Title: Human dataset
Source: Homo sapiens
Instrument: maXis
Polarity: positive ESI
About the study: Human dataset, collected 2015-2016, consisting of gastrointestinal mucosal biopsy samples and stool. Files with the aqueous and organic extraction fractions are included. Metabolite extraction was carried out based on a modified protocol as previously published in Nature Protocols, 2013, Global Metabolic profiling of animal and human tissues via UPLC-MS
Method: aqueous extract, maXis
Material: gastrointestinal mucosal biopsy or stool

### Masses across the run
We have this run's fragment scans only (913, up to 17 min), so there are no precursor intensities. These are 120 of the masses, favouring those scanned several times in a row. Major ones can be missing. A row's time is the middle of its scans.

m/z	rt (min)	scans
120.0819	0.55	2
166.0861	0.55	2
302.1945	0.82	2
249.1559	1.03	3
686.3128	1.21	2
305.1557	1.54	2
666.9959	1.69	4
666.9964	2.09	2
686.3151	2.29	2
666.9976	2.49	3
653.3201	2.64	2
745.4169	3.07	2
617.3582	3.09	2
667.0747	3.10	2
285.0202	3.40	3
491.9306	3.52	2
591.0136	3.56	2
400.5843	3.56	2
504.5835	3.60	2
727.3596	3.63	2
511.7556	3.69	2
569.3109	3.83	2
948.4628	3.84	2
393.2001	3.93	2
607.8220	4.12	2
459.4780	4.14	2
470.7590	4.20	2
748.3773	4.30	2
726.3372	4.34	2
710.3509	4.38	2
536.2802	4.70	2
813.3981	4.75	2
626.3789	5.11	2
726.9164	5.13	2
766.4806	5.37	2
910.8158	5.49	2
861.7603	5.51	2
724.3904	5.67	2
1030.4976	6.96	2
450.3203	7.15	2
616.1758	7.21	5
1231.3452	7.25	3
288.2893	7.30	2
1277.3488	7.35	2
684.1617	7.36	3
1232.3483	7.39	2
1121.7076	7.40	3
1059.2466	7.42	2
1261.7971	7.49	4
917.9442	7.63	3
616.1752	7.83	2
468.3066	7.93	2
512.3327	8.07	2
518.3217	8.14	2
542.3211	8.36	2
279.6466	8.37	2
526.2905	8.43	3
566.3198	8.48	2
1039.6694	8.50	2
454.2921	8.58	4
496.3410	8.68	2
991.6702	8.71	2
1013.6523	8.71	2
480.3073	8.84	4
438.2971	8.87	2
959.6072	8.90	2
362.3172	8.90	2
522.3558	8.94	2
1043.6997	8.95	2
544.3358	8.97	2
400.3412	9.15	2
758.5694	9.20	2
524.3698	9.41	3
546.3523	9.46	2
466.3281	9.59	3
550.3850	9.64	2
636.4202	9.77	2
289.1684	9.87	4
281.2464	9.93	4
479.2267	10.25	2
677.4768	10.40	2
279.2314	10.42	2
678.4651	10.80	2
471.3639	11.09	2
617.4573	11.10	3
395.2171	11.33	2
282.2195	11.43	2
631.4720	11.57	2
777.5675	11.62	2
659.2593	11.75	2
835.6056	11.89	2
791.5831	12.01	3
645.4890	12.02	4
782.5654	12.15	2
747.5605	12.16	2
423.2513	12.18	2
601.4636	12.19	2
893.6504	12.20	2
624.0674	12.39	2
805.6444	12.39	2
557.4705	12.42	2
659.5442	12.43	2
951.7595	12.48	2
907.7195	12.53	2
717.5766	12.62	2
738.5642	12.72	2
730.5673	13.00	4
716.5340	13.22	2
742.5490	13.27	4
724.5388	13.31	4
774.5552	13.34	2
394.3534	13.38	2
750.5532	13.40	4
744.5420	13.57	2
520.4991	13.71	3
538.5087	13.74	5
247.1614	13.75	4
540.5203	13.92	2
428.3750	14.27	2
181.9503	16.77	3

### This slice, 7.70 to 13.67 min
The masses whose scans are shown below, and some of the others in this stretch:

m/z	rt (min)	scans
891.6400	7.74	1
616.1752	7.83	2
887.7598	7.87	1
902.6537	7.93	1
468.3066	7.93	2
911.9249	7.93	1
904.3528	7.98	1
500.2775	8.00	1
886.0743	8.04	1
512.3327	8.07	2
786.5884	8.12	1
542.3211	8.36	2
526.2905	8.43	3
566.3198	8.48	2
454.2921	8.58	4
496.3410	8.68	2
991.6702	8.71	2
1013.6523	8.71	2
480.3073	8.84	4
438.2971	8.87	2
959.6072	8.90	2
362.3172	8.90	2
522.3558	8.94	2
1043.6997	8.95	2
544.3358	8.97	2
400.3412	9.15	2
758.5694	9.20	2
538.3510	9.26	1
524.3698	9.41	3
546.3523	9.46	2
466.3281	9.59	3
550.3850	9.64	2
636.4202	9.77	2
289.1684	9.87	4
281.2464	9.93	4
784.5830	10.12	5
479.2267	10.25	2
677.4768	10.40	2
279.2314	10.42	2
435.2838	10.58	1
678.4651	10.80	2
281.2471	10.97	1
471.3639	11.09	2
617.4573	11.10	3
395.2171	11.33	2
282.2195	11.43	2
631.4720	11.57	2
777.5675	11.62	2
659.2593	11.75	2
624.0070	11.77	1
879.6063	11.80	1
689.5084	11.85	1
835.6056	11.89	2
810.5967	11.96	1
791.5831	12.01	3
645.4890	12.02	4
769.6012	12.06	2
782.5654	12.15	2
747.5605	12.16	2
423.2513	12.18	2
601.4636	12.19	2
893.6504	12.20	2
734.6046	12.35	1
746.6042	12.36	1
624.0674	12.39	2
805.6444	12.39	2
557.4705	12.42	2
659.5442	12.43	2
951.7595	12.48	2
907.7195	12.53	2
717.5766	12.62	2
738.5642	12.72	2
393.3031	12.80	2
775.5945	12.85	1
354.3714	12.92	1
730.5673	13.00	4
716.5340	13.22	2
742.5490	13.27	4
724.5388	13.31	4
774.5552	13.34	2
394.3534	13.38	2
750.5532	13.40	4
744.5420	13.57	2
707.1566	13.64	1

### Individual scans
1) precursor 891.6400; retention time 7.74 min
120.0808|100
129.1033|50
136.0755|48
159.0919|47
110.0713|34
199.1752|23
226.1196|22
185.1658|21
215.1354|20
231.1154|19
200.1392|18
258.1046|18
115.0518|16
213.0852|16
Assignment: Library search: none. Formula: undetermined.

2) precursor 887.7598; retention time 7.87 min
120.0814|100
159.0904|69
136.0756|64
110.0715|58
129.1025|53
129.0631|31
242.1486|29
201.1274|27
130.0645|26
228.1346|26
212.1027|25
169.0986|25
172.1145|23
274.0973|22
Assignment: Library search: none. Formula: undetermined.

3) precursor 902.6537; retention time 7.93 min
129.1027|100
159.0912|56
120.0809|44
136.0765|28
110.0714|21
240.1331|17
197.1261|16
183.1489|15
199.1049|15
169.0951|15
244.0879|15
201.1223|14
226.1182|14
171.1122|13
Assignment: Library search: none. Formula: undetermined. Low-mass fragments fit 136.0765 C8H10NO+.

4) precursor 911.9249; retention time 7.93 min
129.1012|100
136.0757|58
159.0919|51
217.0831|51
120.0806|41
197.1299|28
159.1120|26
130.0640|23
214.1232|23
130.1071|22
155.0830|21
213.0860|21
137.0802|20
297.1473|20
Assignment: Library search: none. Formula: undetermined.

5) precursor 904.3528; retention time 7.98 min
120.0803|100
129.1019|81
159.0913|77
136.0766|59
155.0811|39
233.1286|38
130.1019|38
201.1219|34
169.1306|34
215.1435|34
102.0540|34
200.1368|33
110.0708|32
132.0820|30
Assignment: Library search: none. Formula: undetermined. Low-mass fragments fit 136.0766 C8H10NO+, 132.0820 C9H10N+, 102.0540 C4H8NO2+.

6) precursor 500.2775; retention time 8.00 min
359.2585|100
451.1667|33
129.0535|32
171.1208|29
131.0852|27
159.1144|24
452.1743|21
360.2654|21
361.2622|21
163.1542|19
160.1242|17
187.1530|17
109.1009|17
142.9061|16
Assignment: Ion formula probably C25H43NO7P+.

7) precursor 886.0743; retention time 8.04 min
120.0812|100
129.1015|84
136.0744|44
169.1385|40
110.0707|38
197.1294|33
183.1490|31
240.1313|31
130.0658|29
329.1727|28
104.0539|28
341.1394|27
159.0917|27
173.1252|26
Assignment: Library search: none. Formula: undetermined. Low-mass fragments fit 130.0658 C9H8N+.

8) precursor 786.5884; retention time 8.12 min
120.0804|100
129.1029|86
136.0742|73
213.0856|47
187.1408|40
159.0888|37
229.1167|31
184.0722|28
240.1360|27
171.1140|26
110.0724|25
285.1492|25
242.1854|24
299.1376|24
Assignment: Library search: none. Formula: undetermined.

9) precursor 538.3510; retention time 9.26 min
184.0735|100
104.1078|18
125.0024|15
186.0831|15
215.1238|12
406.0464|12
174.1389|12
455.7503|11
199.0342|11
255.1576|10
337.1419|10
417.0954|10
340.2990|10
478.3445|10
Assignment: Ion formula probably C26H53NO8P+. (p = 0.54). Class: Glycerophospholipids.
Fragment ions: 104.1078 C5H14NO+; 184.0735 C5H15NO4P+; 255.1576 C14H23O4+; 337.1419 C14H26O7P+; 340.2990 C24H38N+

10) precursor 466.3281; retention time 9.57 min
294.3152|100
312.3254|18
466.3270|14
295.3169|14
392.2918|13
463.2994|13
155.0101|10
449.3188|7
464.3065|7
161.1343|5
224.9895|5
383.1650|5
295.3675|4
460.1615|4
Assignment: Likely the lipid LPE O-18:1 (C23H48NO6P, [M+H]+). (p = 0.76).
Fragment ions: 155.0101 C3H8O5P+; 294.3152 C20H40N+; 312.3254 C20H42NO+; 392.2918 C20H43NO4P+; 466.3270 precursor

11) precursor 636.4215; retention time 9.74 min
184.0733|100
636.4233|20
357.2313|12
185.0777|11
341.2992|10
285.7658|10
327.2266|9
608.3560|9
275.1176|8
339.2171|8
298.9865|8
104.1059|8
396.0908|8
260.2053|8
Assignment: Ion formula probably C32H63NO9P+. (p = 0.52).
Fragment ions: 104.1059 C5H14NO+; 184.0733 C5H15NO4P+; 339.2171 C19H31O5+; 636.4233 precursor

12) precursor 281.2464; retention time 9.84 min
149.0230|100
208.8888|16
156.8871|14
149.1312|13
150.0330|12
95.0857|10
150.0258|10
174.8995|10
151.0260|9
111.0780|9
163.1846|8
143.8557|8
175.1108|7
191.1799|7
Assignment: Ion formula probably C18H33O2+. Some main peaks are unassigned, so the spectrum may be mixed.

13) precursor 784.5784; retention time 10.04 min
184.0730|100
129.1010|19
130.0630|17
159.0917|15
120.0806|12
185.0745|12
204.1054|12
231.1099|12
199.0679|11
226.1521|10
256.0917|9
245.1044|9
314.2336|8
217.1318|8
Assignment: Ion C44H83NO8P+, likely [M+H]+ of C44H82NO8P; structure open. (p = 0.75).
Fragment ions: 184.0730 C5H15NO4P+; 314.2336 C17H32NO4+

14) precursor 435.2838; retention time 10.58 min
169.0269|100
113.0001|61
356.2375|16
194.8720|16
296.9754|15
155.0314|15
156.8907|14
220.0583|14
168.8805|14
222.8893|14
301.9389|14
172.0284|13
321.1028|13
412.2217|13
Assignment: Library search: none. Formula: undetermined.

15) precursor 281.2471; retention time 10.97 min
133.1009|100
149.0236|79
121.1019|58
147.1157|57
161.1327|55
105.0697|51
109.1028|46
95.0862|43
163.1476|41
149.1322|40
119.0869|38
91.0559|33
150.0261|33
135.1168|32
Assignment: A weak lead: FA 18:2, C18H32O2, [M+H]+. (p = 0.52).
Fragment ions: 95.0862 C7H11+; 105.0697 C8H9+; 119.0869 C9H11+; 121.1019 C9H13+; 133.1009 C10H13+; 135.1168 C10H15+; 147.1157 C11H15+; 149.1322 C11H17+; 163.1476 C12H19+

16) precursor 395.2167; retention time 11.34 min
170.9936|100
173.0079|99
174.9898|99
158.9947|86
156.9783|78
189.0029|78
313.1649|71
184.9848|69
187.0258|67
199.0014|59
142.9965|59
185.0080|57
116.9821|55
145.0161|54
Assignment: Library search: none. Formula: undetermined. Low-mass fragments fit 142.9965 C5H3O5+.

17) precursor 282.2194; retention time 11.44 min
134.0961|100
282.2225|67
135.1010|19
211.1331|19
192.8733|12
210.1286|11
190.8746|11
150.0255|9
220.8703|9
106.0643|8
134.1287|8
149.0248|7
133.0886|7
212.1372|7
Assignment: Ion C20H28N+, likely [M+H]+ of C20H27N; structure open. This scan alone may not settle the call. (p = 0.89).
Fragment ions: 106.0643 C7H8N+; 134.0961 C9H12N+; 210.1286 C15H16N+; 282.2225 precursor
Structure candidates for C20H27N [M+H]+, most likely first: DBDPA, CC(C)(C)c1ccc(Nc2ccc(C(C)(C)C)cc2)cc1, p=0.35; N-phenyl-4-(2,4,4-trimethylpentan-2-yl)aniline, CC(C)(C)CC(C)(C)c1ccc(Nc2ccccc2)cc1, p=0.11; other, p=0.54

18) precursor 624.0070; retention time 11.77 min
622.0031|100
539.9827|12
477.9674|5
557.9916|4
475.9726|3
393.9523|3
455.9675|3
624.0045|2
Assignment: Likely inorganic or metal-containing ion. (p = 0.80)

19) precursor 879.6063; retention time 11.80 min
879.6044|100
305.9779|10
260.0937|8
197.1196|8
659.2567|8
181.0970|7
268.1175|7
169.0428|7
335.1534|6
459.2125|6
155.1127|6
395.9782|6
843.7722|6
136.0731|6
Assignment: Ion formula probably C48H89NaO10P+. This ion alone may not settle the call.

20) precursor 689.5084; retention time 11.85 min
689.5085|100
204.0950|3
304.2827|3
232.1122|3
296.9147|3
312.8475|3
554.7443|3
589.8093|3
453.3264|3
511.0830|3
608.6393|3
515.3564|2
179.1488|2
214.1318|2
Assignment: Ion formula probably C38H74O8P+. This ion alone may not settle the call.

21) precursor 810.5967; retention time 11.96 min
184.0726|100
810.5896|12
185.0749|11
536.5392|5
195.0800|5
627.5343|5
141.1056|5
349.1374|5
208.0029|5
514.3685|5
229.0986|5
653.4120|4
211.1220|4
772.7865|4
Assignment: Ion C46H85NO8P+, likely [M+H]+ of C46H84NO8P; structure open. (p = 0.80). Class: Glycerophospholipids.
Fragment ions: 184.0726 C5H15NO4P+; 195.0800 C14H11O+; 229.0986 C11H18O3P+; 514.3685 C28H53NO5P+; 536.5392 C35H70NO2+; 627.5343 C41H71O4+

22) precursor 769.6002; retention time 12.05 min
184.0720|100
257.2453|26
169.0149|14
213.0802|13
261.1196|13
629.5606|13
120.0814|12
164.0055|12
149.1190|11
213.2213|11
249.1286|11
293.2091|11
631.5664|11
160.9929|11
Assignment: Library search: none. Formula: undetermined.

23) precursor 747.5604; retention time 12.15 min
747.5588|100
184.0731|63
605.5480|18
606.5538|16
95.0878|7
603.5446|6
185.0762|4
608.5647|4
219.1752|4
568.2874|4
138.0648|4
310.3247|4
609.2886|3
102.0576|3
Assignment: Likely the lipid PC 32:2 (C40H76NO8P, [M+NH4]+). (p = 0.76).
Fragment ions: 184.0731 C5H15NO4P+; 219.1752 C15H23O+; 606.5538 C35H77NO4P+; 608.5647 C38H74NO4+; 747.5588 precursor

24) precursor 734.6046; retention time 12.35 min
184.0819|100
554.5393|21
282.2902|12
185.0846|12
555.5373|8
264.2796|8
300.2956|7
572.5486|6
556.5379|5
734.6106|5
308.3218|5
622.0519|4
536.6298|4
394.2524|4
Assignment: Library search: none. Formula candidates: C41H85NO7P+ 0.54. If right, neutral C41H84NO7P, [M+H]+. Mass differences fit C6H12O6 to 554.5393.

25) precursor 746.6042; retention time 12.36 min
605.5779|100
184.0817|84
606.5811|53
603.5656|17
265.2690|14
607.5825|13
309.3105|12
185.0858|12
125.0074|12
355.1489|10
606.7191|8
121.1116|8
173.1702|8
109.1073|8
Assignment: Ion formula probably C42H85NO7P+. (p = 0.79). Class: Glycerophospholipids.
Fragment ions: 606.5811 C39H76NO3+

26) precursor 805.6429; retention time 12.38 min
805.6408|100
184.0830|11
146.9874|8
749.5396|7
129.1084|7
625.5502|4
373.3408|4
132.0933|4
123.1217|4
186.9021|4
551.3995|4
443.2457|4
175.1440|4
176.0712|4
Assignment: Ion formula probably C44H90N2O8P+. This ion alone may not settle the call.

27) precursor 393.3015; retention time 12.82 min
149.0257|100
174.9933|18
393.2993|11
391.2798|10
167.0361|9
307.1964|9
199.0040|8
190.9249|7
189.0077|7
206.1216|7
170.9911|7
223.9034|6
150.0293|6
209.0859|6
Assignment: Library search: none. Formula: undetermined.

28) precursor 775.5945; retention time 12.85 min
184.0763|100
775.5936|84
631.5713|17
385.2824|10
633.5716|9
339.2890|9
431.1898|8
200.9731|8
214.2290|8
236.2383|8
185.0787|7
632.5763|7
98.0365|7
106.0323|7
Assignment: Likely the lipid PC 34:2 (C42H80NO8P, [M+NH4]+). (p = 0.89).
Fragment ions: 184.0763 C12H10NO+; 236.2383 C16H30N+; 339.2890 C21H39O3+; 775.5936 precursor

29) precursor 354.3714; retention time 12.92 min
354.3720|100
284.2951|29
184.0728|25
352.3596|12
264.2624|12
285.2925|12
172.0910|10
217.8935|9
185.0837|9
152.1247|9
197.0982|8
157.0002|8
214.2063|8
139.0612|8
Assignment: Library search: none. Formula: undetermined.

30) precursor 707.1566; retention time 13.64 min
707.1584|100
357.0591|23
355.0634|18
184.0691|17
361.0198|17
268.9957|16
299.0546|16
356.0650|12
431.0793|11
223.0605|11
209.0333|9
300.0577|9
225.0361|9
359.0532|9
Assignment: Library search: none. Formula candidates: C30H31N2O18+ 0.10.

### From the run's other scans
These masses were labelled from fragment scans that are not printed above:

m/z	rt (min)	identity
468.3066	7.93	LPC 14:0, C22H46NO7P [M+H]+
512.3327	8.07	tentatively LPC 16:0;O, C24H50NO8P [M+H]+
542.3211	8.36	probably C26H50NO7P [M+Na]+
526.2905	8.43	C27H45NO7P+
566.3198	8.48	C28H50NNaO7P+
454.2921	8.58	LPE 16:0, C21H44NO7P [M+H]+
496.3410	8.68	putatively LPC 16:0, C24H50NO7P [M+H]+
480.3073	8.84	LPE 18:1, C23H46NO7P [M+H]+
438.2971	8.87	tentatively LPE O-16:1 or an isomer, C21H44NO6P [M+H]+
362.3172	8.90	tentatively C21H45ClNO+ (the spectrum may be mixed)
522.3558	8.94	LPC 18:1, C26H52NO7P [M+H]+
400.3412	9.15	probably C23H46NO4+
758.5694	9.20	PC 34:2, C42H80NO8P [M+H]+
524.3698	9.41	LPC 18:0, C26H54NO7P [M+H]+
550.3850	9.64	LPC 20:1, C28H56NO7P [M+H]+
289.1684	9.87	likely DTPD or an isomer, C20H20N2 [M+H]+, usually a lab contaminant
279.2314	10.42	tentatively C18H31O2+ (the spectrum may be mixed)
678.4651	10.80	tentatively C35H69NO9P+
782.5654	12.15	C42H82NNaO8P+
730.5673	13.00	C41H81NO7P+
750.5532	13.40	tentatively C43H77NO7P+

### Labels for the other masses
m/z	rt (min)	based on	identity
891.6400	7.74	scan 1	unassigned
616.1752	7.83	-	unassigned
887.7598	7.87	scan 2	unassigned
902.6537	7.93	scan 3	unassigned
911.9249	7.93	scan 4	unassigned
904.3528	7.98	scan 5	unassigned
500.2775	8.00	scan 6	tentatively C25H43NO7P+
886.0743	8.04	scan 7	unassigned
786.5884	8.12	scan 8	unassigned
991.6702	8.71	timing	probably [2M+H]+ of the molecule that gives 496.3410 (putatively LPC 16:0)
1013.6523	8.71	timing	probably [2M+Na]+ of the molecule that gives 496.3410 (putatively LPC 16:0)
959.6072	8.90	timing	probably [2M+H]+ of the molecule that gives 480.3073 (LPE 18:1)
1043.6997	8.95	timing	probably [2M+H]+ of the molecule that gives 522.3558 (LPC 18:1)
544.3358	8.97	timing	probably [M+Na]+ of the molecule that gives 522.3558 (LPC 18:1)
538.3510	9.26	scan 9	tentatively C26H53NO8P+
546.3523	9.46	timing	probably [M+Na]+ of the molecule that gives 524.3698 (LPC 18:0)
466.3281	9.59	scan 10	likely LPE O-18:1, C23H48NO6P [M+H]+
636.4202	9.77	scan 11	tentatively C32H63NO9P+
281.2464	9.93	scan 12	tentatively C18H33O2+ (the spectrum may be mixed)
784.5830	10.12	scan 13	probably C44H82NO8P [M+H]+
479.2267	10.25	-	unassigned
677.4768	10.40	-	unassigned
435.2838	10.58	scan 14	unassigned
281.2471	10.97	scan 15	tentatively FA 18:2, C18H32O2 [M+H]+
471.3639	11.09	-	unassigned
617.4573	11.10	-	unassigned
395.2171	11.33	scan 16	unassigned
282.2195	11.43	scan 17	probably C20H27N [M+H]+
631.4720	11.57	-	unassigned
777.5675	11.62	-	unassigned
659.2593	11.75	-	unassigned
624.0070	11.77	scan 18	probably an inorganic or metal-containing ion
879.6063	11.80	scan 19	tentatively C48H89NaO10P+
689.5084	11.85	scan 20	tentatively C38H74O8P+
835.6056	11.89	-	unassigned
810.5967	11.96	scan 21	probably C46H84NO8P [M+H]+
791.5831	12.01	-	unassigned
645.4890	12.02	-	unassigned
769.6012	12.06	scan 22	unassigned
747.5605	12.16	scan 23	likely PC 32:2, C40H76NO8P [M+NH4]+
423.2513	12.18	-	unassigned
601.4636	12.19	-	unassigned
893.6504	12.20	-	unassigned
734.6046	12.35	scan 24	unassigned
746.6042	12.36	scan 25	tentatively C42H85NO7P+
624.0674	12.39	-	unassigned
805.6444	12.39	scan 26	tentatively C44H90N2O8P+
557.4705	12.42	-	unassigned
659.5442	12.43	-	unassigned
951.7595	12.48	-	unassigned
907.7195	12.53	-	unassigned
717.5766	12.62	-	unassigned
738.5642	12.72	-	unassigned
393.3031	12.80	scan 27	unassigned
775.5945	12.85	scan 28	likely PC 34:2, C42H80NO8P [M+NH4]+
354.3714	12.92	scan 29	unassigned
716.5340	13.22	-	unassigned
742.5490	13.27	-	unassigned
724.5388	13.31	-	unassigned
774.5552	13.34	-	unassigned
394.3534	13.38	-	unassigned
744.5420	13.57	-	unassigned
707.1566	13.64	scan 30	unassigned

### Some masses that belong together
- At 8.68 min, 3 masses probably come from one molecule, putatively LPC 16:0 (C24H50NO7P): 496.3410 [M+H]+, 991.6702 [2M+H]+ and 1013.6523 [2M+Na]+.
- At 8.84 min, 2 masses probably come from one molecule, LPE 18:1 (C23H46NO7P): 480.3073 [M+H]+ and 959.6072 [2M+H]+.
- At 8.94 min, 3 masses probably come from one molecule, LPC 18:1 (C26H52NO7P): 522.3558 [M+H]+, 544.3358 [M+Na]+ and 1043.6997 [2M+H]+.
- At 9.41 min, 2 masses probably come from one molecule, LPC 18:0 (C26H54NO7P): 524.3698 [M+H]+ and 546.3523 [M+Na]+.